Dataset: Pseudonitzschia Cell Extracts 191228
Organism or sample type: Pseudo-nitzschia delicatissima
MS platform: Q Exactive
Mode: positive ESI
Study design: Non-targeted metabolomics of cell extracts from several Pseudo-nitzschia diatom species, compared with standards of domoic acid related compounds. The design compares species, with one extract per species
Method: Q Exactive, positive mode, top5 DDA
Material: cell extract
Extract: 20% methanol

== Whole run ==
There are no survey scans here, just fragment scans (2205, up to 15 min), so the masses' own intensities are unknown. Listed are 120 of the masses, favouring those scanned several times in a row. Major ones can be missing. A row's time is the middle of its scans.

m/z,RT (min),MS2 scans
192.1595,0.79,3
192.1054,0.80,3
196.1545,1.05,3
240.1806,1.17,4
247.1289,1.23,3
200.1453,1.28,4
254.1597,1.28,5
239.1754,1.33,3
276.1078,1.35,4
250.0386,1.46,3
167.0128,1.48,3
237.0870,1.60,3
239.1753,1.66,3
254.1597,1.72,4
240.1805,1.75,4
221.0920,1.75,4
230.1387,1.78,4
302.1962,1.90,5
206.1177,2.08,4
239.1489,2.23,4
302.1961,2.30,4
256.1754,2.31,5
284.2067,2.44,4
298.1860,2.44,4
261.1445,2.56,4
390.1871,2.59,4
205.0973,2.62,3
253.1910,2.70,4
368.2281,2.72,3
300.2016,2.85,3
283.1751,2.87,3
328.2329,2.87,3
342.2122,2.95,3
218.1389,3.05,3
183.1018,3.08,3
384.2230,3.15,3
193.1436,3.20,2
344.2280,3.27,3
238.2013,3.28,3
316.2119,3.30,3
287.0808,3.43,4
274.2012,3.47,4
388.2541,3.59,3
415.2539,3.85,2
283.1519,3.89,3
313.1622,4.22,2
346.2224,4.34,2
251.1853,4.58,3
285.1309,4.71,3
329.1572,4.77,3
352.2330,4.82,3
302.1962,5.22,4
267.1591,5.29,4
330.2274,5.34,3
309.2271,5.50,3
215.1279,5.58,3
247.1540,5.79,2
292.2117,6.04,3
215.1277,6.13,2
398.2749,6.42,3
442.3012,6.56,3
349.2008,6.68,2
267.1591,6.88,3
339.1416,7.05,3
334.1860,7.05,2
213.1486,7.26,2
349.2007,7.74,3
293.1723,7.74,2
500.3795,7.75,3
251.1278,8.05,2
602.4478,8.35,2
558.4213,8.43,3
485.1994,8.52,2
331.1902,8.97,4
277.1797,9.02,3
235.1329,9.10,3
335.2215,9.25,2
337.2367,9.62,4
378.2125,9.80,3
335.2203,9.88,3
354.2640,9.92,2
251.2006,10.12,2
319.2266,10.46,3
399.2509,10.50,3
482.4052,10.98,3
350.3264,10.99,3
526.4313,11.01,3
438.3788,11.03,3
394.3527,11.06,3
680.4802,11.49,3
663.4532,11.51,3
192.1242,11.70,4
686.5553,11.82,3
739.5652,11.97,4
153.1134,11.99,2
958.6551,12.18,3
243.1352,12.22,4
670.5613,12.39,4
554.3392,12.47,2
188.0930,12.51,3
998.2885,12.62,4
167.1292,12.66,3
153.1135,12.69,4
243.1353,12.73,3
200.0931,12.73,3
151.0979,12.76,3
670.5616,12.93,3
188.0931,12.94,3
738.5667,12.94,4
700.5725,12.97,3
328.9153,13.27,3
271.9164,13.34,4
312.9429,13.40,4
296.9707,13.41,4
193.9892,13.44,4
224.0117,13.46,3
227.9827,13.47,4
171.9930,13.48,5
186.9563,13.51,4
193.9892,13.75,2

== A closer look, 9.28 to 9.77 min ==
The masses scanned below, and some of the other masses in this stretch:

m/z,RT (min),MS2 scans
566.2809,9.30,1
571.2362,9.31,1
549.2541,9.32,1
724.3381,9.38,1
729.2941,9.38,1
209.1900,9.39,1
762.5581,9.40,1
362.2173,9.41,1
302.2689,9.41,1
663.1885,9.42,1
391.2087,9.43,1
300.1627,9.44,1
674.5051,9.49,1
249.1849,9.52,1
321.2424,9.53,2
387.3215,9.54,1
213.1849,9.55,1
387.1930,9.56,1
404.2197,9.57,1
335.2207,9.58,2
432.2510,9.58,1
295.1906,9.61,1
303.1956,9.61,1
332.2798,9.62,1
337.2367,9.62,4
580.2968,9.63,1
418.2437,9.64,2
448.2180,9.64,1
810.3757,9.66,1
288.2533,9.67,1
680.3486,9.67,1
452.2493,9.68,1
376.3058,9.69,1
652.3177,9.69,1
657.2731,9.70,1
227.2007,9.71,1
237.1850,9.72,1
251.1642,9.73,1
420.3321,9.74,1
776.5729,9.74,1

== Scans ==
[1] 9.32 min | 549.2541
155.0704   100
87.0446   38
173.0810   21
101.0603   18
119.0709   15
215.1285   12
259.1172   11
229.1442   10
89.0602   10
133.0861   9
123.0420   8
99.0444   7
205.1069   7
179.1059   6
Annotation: C25H41O13+; most likely C25H40O13 as [M+H]+. No structure assigned.
Assigned peaks:
- 87.0446: C4H7O2+
- 89.0602: C4H9O2+
- 99.0444: C5H7O2+
- 101.0603: C5H9O2+
- 119.0709: C5H11O3+
- 133.0861: C6H13O3+
- 155.0704: C8H11O3+
- 173.0810: C8H13O4+
- 205.1069: C9H17O5+
- 215.1285: C11H19O4+
- 229.1442: C12H21O4+
Structure candidates for C25H40O13 [M+H]+, most likely first:
- CCC(O)C(=O)OC(CC)C(=O)OC(CC)C(=O)OC(CC)C(=O)OC(CC)C(=O)OC(CC)C(=O)OC: 0.20
- other: 0.80

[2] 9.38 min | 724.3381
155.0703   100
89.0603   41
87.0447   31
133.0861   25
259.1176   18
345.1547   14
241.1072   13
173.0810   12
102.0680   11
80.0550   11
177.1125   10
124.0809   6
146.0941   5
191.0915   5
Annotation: C32H54NO17+; most likely C32H50O17 as [M+NH4]+. No structure assigned.
Assigned peaks:
- 87.0447: C4H7O2+
- 89.0603: C4H9O2+
- 133.0861: C6H13O3+
- 155.0703: C8H11O3+
- 173.0810: C8H13O4+
- 177.1125: C8H17O4+
- 191.0915: C8H15O5+
- 241.1072: C12H17O5+
- 259.1176: C12H19O6+
- 345.1547: C16H25O8+
Structure candidates for C32H50O17 [M+NH4]+, most likely first:
- CC(O)CC(=O)OC(C)CC(=O)OC(C)CC(=O)OC(C)CC(=O)OC(C)CC(=O)OC(C)CC(=O)OC(C)CC(=O)OC(C)CC(=O)O (in silico): 0.18
- other: 0.82

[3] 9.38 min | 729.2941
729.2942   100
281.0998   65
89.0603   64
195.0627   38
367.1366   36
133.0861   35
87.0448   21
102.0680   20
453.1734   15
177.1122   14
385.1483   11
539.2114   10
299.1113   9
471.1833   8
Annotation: Appears at about the same time as scan 2, and the two masses fit one molecule, C32H50O17, as [M+NH4]+ there and [M+Na]+ here. So this ion is probably C32H50NaO17+.
Assigned peaks:
- 87.0448: C4H7O2+
- 89.0603: C4H9O2+
- 133.0861: C6H13O3+
- 177.1122: C8H17O4+
- 195.0627: C8H12NaO4+
- 281.0998: C12H18NaO6+
- 299.1113: C12H20NaO7+
- 367.1366: C16H24NaO8+
- 385.1483: C16H26NaO9+
- 453.1734: C20H30NaO10+
- 539.2114: C24H36NaO12+
- 729.2942: precursor
Structure candidates for C32H50O17 [M+Na]+, most likely first:
- CC(O)CC(=O)OC(C)CC(=O)OC(C)CC(=O)OC(C)CC(=O)OC(C)CC(=O)OC(C)CC(=O)OC(C)CC(=O)OC(C)CC(=O)O (in silico): 0.19
- other: 0.81

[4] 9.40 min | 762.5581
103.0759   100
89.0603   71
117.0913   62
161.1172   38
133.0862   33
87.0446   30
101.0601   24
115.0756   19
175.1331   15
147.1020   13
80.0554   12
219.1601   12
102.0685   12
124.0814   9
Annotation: By mass alone: 161.1172 C8H17O3+, 147.1020 C7H15O3+, 133.0862 C6H13O3+, 117.0913 C6H13O2+, 115.0756 C6H11O2+, 103.0759 C5H11O2+, 101.0601 C5H9O2+, 89.0603 C4H9O2+, 87.0446 C4H7O2+. Possible markers: 133.0862 (polyethylene glycol unit), 89.0603 (polyethylene glycol unit).

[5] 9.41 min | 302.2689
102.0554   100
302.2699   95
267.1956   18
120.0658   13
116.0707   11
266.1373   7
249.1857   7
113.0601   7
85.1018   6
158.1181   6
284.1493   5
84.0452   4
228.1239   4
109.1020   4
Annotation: [M+H]+ of C17H35NO3; probably CCCCCCCCCCCCCNC(C(=O)O)C(C)O or a near isomer.
Assigned peaks:
- 84.0452: C4H6NO+
- 85.1018: C6H13+
- 102.0554: C4H8NO2+
- 113.0601: C6H9O2+
- 116.0707: C5H10NO2+
- 120.0658: C4H10NO3+
- 158.1181: C8H16NO2+
- 302.2699: precursor
Structure candidates for C17H35NO3 [M+H]+, most likely first:
- CCCCCCCCCCCCCNC(C(=O)O)C(C)O: 0.31
- CCCCCCCCCCCC(C)NC(C(=O)O)C(C)O (in silico): 0.04
- other: 0.65

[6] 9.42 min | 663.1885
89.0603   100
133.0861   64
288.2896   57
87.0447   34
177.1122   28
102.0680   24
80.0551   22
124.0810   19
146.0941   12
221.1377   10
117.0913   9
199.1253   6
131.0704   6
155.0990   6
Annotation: By mass alone: 133.0861 C6H13O3+, 131.0704 C6H11O3+, 117.0913 C6H13O2+, 89.0603 C4H9O2+, 87.0447 C4H7O2+. Possible markers: 133.0861 (polyethylene glycol unit), 89.0603 (polyethylene glycol unit).

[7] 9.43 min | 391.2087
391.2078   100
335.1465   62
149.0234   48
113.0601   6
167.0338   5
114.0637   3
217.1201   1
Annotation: C20H32NaO6+; most likely C20H32O6 as [M+Na]+. No structure assigned.
Assigned peaks:
- 113.0601: C6H9O2+
- 149.0234: C8H5O3+
- 167.0338: C8H7O4+
- 335.1465: C16H24NaO6+ (C4H8 lost)
- 391.2078: precursor

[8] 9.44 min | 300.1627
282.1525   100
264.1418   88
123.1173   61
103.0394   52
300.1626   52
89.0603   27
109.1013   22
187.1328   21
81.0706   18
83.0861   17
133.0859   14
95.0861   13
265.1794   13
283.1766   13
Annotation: C15H26NO3S+; most likely C15H25NO3S as [M+H]+. No structure assigned.
Assigned peaks:
- 81.0706: C6H9+
- 83.0861: C6H11+
- 95.0861: C7H11+
- 103.0394: C4H7O3+
- 109.1013: C8H13+
- 123.1173: C9H15+
- 187.1328: C10H19O3+
- 264.1418: C15H22NOS+ (2 H2O lost)
- 282.1525: C15H24NO2S+ (H2O lost)
- 300.1626: precursor

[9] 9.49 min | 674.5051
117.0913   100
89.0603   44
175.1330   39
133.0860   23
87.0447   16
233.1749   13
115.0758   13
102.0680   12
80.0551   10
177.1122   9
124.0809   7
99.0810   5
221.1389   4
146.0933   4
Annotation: [M+NH4]+ of C33H68O12; best candidate, uncertain: PPG (11), CC(O)COC(C)COC(C)COC(C)COC(C)COC(C)COC(C)COC(C)COC(C)COC(C)COC(C)CO.
Assigned peaks:
- 87.0447: C4H7O2+
- 89.0603: C4H9O2+
- 99.0810: C6H11O+
- 115.0758: C6H11O2+
- 117.0913: C6H13O2+
- 133.0860: C6H13O3+
- 175.1330: C9H19O3+
- 177.1122: C8H17O4+
- 221.1389: C10H21O5+
- 233.1749: C12H25O4+
Structure candidates for C33H68O12 [M+NH4]+, most likely first:
- PPG (11), CC(O)COC(C)COC(C)COC(C)COC(C)COC(C)COC(C)COC(C)COC(C)COC(C)COC(C)CO: 0.67
- other: 0.33

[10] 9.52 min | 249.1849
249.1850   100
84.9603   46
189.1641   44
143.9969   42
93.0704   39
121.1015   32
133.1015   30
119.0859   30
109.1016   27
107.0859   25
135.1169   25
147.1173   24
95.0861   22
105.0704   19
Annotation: Ion formula C16H25O2+; adduct and structure open.
Assigned peaks:
- 93.0704: C7H9+
- 95.0861: C7H11+
- 105.0704: C8H9+
- 107.0859: C8H11+
- 109.1016: C8H13+
- 119.0859: C9H11+
- 121.1015: C9H13+
- 133.1015: C10H13+
- 135.1169: C10H15+
- 147.1173: C11H15+
- 189.1641: C14H21+ (C2H4O2 lost)
- 249.1850: precursor

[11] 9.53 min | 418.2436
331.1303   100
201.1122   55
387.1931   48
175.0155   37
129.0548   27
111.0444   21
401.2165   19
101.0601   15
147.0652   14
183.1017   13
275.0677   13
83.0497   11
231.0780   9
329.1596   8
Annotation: Ion formula C20H36NO8+; adduct and structure open. Some main peaks are unassigned, so the spectrum may be mixed.

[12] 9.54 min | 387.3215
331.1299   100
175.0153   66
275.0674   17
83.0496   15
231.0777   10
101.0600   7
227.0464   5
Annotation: By mass alone: 101.0600 C5H9O2+, 83.0496 C5H7O+.

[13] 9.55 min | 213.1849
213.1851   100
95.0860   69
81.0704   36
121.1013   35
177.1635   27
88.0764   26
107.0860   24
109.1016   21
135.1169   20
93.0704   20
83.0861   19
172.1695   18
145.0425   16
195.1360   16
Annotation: C13H25O2+; most likely C13H24O2 as [M+H]+. No structure assigned.
Assigned peaks:
- 81.0704: C6H9+
- 83.0861: C6H11+
- 93.0704: C7H9+
- 95.0860: C7H11+
- 107.0860: C8H11+
- 109.1016: C8H13+
- 135.1169: C10H15+
- 177.1635: C13H21+ (2 H2O lost)
- 213.1851: precursor

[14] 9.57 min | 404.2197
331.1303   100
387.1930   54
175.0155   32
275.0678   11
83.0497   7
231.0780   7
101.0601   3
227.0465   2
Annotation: Likely metal adduct ion.

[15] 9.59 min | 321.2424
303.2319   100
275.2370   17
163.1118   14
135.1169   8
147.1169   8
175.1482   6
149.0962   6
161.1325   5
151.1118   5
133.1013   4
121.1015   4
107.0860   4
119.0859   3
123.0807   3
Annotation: C20H33O3+; most likely C20H32O3 as [M+H]+. No structure assigned.
Assigned peaks:
- 121.1015: C9H13+
- 133.1013: C10H13+
- 135.1169: C10H15+
- 147.1169: C11H15+
- 149.0962: C10H13O+
- 151.1118: C10H15O+
- 161.1325: C12H17+
- 163.1118: C11H15O+
- 175.1482: C13H19+
- 275.2370: C19H31O+ (CH2O2 lost)
- 303.2319: C20H31O2+ (H2O lost)
Structure candidates for C20H32O3 [M+H]+, most likely first:
- 12,15-Epoxy-13,14-dimethyloctadeca-12,14,16-trienoic acid, CC=Cc1oc(CCCCCCCCCCC(=O)O)c(C)c1C: 0.35
- 6-Oxocativic acid, CC1=CC(=O)C2C(C)(C)CCCC2(C)C1CCC(C)CC(=O)O: 0.06
- other: 0.59

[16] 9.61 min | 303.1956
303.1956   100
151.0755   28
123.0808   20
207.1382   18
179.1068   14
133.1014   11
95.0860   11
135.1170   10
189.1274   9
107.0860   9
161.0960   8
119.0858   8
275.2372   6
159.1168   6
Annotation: Ion formula C19H27O3+; adduct and structure open.
Assigned peaks:
- 95.0860: C7H11+
- 107.0860: C8H11+
- 119.0858: C9H11+
- 123.0808: C8H11O+
- 133.1014: C10H13+
- 135.1170: C10H15+
- 151.0755: C9H11O2+
- 159.1168: C12H15+
- 161.0960: C11H13O+
- 179.1068: C11H15O2+
- 189.1274: C13H17O+
- 207.1382: C13H19O2+ (C6H8O lost)
- 303.1956: precursor

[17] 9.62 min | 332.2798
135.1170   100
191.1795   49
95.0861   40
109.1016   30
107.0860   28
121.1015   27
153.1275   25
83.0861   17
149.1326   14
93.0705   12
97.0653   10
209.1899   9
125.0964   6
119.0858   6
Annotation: C18H38NO4+; most likely C18H34O4 as [M+NH4]+. No structure assigned.
Assigned peaks:
- 83.0861: C6H11+
- 93.0705: C7H9+
- 95.0861: C7H11+
- 97.0653: C6H9O+
- 107.0860: C8H11+
- 109.1016: C8H13+
- 119.0858: C9H11+
- 121.1015: C9H13+
- 125.0964: C8H13O+
- 135.1170: C10H15+
- 149.1326: C11H17+
- 153.1275: C10H17O+
Structure candidates for C18H34O4 [M+NH4]+, most likely first:
- CC(C)CC(C)(C#CC(C)(CC(C)C)OCCO)OCCO: 0.29
- other: 0.71

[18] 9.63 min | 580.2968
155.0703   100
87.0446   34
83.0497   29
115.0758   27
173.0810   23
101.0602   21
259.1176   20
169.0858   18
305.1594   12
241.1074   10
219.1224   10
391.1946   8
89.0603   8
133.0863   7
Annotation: C26H46NO13+; most likely C26H42O13 as [M+NH4]+. No structure assigned. Likely class: Carboxylic acids and derivatives.
Assigned peaks:
- 83.0497: C5H7O+
- 87.0446: C4H7O2+
- 89.0603: C4H9O2+
- 101.0602: C5H9O2+
- 115.0758: C6H11O2+
- 133.0863: C6H13O3+
- 155.0703: C8H11O3+
- 169.0858: C9H13O3+
- 173.0810: C8H13O4+
- 219.1224: C10H19O5+
- 241.1074: C12H17O5+
- 259.1176: C12H19O6+
- 305.1594: C14H25O7+
Structure candidates for C26H42O13 [M+NH4]+, most likely first:
- CCOC(=O)CC(C)OC(=O)CC(C)OC(=O)CC(C)OC(=O)CC(C)OC(=O)CC(C)OC(=O)CC(C)O (in silico): 0.20
- other: 0.80

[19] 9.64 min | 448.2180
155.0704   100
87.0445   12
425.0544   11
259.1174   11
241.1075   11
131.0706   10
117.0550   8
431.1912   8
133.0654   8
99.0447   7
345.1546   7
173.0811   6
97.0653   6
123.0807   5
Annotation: C20H34NO10+; most likely C20H30O10 as [M+NH4]+. No structure assigned.
Assigned peaks:
- 87.0445: C4H7O2+
- 97.0653: C6H9O+
- 99.0447: C5H7O2+
- 117.0550: C5H9O3+
- 123.0807: C8H11O+
- 131.0706: C6H11O3+
- 133.0654: C9H9O+
- 155.0704: C8H11O3+
- 173.0811: C8H13O4+
- 241.1075: C12H17O5+
- 259.1174: C12H19O6+
- 345.1546: C16H25O8+
- 431.1912: C20H31O10+ (NH3 lost)
Structure candidates for C20H30O10 [M+NH4]+, most likely first:
- CC1CC(=O)OC(C)CC(=O)OC(C)CC(=O)OC(C)CC(=O)OC(C)CC(=O)O1: 0.47
- other: 0.53

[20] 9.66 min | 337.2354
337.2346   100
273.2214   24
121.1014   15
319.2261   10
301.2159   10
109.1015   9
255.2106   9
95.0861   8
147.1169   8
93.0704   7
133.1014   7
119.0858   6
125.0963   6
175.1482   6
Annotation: C18H34NaO4+; most likely C18H34O4 as [M+Na]+. No structure assigned. This ion alone may not settle the call.
Assigned peaks:
- 93.0704: C7H9+
- 95.0861: C7H11+
- 109.1015: C8H13+
- 119.0858: C9H11+
- 121.1014: C9H13+
- 125.0963: C8H13O+
- 133.1014: C10H13+
- 147.1169: C11H15+
- 175.1482: C13H19+
- 337.2346: precursor

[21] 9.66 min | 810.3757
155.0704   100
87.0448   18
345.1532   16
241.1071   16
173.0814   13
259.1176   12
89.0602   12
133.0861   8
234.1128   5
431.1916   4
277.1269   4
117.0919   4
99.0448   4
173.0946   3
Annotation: [M+NH4]+ of C36H56O19, probably CC(O)CC(=O)OC(C)CC(=O)OC(C)CC(=O)OC(C)CC(=O)OC(C)CC(=O)OC(C)CC(=O)OC(C)CC(=O)OC(C)CC(=O)OC(C)CC(=O)O.
Assigned peaks:
- 87.0448: C4H7O2+
- 89.0602: C4H9O2+
- 117.0919: C6H13O2+
- 133.0861: C6H13O3+ (*C(C)OC(=O)CC(C)O)
- 155.0704: C8H11O3+
- 173.0814: C8H13O4+
- 234.1128: C13H16NO3+
- 241.1071: C12H17O5+
- 259.1176: C12H19O6+
- 431.1916: C20H31O10+
Structure candidates for C36H56O19 [M+NH4]+, most likely first:
- CC(O)CC(=O)OC(C)CC(=O)OC(C)CC(=O)OC(C)CC(=O)OC(C)CC(=O)OC(C)CC(=O)OC(C)CC(=O)OC(C)CC(=O)OC(C)CC(=O)O: 0.74
- other: 0.26

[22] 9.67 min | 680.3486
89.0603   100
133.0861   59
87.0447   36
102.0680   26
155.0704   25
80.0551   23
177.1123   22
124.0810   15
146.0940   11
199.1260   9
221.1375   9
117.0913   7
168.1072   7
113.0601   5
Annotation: By mass alone: 155.0704 C8H11O3+, 133.0861 C6H13O3+, 117.0913 C6H13O2+, 113.0601 C6H9O2+, 89.0603 C4H9O2+, 87.0447 C4H7O2+. Possible markers: 133.0861 (polyethylene glycol unit), 89.0603 (polyethylene glycol unit).

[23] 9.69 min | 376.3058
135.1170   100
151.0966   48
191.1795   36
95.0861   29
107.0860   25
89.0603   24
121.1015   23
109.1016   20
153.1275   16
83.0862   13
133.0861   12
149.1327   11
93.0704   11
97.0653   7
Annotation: C20H42NO5+; most likely C20H38O5 as [M+NH4]+. No structure assigned.
Assigned peaks:
- 83.0862: C6H11+
- 93.0704: C7H9+
- 95.0861: C7H11+
- 97.0653: C6H9O+
- 107.0860: C8H11+
- 109.1016: C8H13+
- 121.1015: C9H13+
- 135.1170: C10H15+
- 149.1327: C11H17+
- 151.0966: C6H15O4+
- 153.1275: C10H17O+
- 191.1795: C14H23+

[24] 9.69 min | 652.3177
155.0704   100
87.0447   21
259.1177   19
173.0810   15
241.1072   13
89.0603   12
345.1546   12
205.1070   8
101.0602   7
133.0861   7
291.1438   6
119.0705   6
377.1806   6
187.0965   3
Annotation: C29H50NO15+; most likely C29H46O15 as [M+NH4]+. No structure assigned. Likely class: Carboxylic acids and derivatives.
Assigned peaks:
- 87.0447: C4H7O2+
- 89.0603: C4H9O2+
- 101.0602: C5H9O2+
- 119.0705: C5H11O3+
- 133.0861: C6H13O3+
- 155.0704: C8H11O3+
- 173.0810: C8H13O4+
- 205.1070: C9H17O5+
- 241.1072: C12H17O5+
- 259.1177: C12H19O6+
- 291.1438: C13H23O7+
- 345.1546: C16H25O8+
- 377.1806: C17H29O9+
Structure candidates for C29H46O15 [M+NH4]+, most likely first:
- COC(=O)CC(C)OC(=O)CC(C)OC(=O)CC(C)OC(=O)CC(C)OC(=O)CC(C)OC(=O)CC(C)OC(=O)CC(C)O (in silico): 0.15
- other: 0.85

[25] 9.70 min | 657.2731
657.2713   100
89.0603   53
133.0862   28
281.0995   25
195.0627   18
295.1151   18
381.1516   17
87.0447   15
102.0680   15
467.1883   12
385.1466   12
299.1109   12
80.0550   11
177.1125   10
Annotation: Elutes with scan 24, and the two masses fit one molecule, C29H46O15, as [M+NH4]+ there and [M+Na]+ here. That would make the ion C29H46NaO15+.
Assigned peaks:
- 87.0447: C4H7O2+
- 89.0603: C4H9O2+
- 133.0862: C6H13O3+
- 177.1125: C8H17O4+
- 195.0627: C8H12NaO4+
- 281.0995: C12H18NaO6+
- 295.1151: C13H20NaO6+
- 299.1109: C12H20NaO7+
- 657.2713: precursor

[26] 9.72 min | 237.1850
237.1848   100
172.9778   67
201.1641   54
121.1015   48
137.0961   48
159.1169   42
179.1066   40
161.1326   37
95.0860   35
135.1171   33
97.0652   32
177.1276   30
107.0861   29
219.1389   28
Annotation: C15H25O2+; most likely C15H24O2 as [M+H]+. No structure assigned.
Assigned peaks:
- 95.0860: C7H11+
- 97.0652: C6H9O+
- 107.0861: C8H11+
- 121.1015: C9H13+
- 135.1171: C10H15+
- 137.0961: C9H13O+
- 159.1169: C12H15+
- 161.1326: C12H17+ (C3H8O2 lost)
- 177.1276: C12H17O+ (C3H8O lost)
- 179.1066: C11H15O2+ (C4H10 lost)
- 201.1641: C15H21+ (2 H2O lost)
- 237.1848: precursor

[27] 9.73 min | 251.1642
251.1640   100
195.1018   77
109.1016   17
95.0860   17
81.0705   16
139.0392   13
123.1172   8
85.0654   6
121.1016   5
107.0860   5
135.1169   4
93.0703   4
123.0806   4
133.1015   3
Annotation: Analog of Nootkatone (C=C(C)C1CCC2=CC(=O)CC(C)C2(C)C1); mass difference +31.9898, +O2. That gives C15H22O3 ([M+H]+). The scaffold is a hypothesis.
Assigned peaks:
- 81.0705: C6H9+
- 93.0703: C7H9+
- 95.0860: C7H11+
- 107.0860: C8H11+
- 109.1016: C8H13+
- 121.1016: C9H13+
- 123.0806: C8H11O+
- 123.1172: C9H15+
- 133.1015: C10H13+
- 135.1169: C10H15+
- 195.1018: C11H15O3+ (C4H8 lost)
- 251.1640: precursor

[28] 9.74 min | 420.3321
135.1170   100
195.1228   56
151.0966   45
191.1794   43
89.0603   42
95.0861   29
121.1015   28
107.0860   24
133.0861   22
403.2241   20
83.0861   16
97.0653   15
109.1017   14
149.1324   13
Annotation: C22H46NO6+; most likely C22H42O6 as [M+NH4]+. No structure assigned.
Assigned peaks:
- 83.0861: C6H11+
- 95.0861: C7H11+
- 97.0653: C6H9O+
- 107.0860: C8H11+
- 109.1017: C8H13+
- 121.1015: C9H13+
- 135.1170: C10H15+
- 149.1324: C11H17+
- 151.0966: C6H15O4+
- 191.1794: C14H23+
- 195.1228: C8H19O5+

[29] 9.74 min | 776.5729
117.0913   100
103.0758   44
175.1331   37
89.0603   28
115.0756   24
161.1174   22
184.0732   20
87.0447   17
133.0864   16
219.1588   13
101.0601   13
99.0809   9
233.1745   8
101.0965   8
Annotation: C38H82NO14+; most likely C38H78O14 as [M+NH4]+. No structure assigned.
Assigned peaks:
- 87.0447: C4H7O2+
- 89.0603: C4H9O2+
- 99.0809: C6H11O+
- 101.0601: C5H9O2+
- 101.0965: C6H13O+
- 103.0758: C5H11O2+
- 115.0756: C6H11O2+
- 117.0913: C6H13O2+
- 133.0864: C6H13O3+
- 161.1174: C8H17O3+
- 175.1331: C9H19O3+
- 219.1588: C11H23O4+
- 233.1745: C12H25O4+
Structure candidates for C38H78O14 [M+NH4]+, most likely first:
- CCOCC(O)COC(C)COC(C)COC(C)COC(C)COC(C)COC(C)COC(C)COC(C)COC(C)COC(C)COC(C)CO: 0.13
- CC(O)COC(C)COC(C)COC(C)COC(C)COC(C)COC(C)COC(C)COC(C)COC(C)COC(C)COC(C)COCCO (in silico): 0.08
- CC(CO)OCC(C)OCC(C)OCC(C)OCC(C)OCC(C)OCC(C)OCC(C)OCC(C)OCC(C)OCC(C)OCC(C)OCCO (in silico): 0.06
- other: 0.73

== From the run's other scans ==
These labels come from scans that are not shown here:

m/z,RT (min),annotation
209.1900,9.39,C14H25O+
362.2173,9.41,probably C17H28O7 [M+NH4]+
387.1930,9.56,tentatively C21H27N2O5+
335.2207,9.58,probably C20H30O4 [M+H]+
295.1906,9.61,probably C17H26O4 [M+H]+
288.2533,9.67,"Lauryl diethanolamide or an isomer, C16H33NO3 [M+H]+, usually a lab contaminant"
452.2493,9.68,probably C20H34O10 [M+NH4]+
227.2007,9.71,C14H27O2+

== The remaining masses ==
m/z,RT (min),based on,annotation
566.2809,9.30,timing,probably [M+NH4]+ of the molecule that gives 549.2541 (C25H40O13)
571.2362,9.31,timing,probably [M+Na]+ of the molecule that gives 549.2541 (C25H40O13)
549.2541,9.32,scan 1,probably C25H40O13 [M+H]+
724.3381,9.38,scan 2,probably C32H50O17 [M+NH4]+
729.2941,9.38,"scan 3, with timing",probably [M+Na]+ of the molecule that gives 724.3381 (C32H50O17)
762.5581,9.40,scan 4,unknown
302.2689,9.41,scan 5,"likely CCCCCCCCCCCCCNC(C(=O)O)C(C)O or an isomer, C17H35NO3 [M+H]+"
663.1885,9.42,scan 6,unknown
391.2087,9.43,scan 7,probably C20H32O6 [M+Na]+
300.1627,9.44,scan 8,probably C15H25NO3S [M+H]+
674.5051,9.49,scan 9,"tentatively PPG (11), C33H68O12 [M+NH4]+, usually a lab contaminant"
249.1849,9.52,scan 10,C16H25O2+
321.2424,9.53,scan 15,probably C20H32O3 [M+H]+
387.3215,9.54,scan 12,unknown
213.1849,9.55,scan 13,probably C13H24O2 [M+H]+
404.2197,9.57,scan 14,probably a metal adduct ion
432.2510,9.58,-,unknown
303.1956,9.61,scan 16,C19H27O3+
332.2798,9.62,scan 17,"probably C18H34O4 [M+NH4]+, in a PEG-type series, so probably a contaminant"
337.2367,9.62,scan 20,probably C18H34O4 [M+Na]+
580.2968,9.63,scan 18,probably C26H42O13 [M+NH4]+
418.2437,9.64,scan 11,probably C20H36NO8+ (the spectrum may be mixed)
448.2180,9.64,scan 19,probably C20H30O10 [M+NH4]+
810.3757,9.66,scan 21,"likely CC(O)CC(=O)OC(C)CC(=O)OC(C)CC(=O)OC(C)CC(=O)OC(C)CC(=O)OC(C)CC(=O)OC(C)CC(=O)OC(C)CC(=O)OC(C)CC(=O)O, C36H56O19 [M+NH4]+, usually a lab contaminant"
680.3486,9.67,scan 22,unknown
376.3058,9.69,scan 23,"probably C20H38O5 [M+NH4]+, in a PEG-type series, so probably a contaminant"
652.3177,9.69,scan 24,probably C29H46O15 [M+NH4]+
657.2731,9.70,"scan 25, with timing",probably [M+Na]+ of the molecule that gives 652.3177 (C29H46O15)
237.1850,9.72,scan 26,probably C15H24O2 [M+H]+
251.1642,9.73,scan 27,probably C15H22O3 [M+H]+
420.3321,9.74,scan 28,"probably C22H42O6 [M+NH4]+, in a PEG-type series, so probably a contaminant"
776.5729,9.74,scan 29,probably C38H78O14 [M+NH4]+

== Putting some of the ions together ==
- At 9.32 min, 3 masses probably come from one molecule, C25H40O13: 549.2541 [M+H]+, 571.2362 [M+Na]+ and 566.2809 [M+NH4]+.
- At 9.38 min, 2 masses probably come from one molecule, C32H50O17: 724.3381 [M+NH4]+ and 729.2941 [M+Na]+.
- At 9.69 min, 2 masses probably come from one molecule, C29H46O15: 652.3177 [M+NH4]+ and 657.2731 [M+Na]+.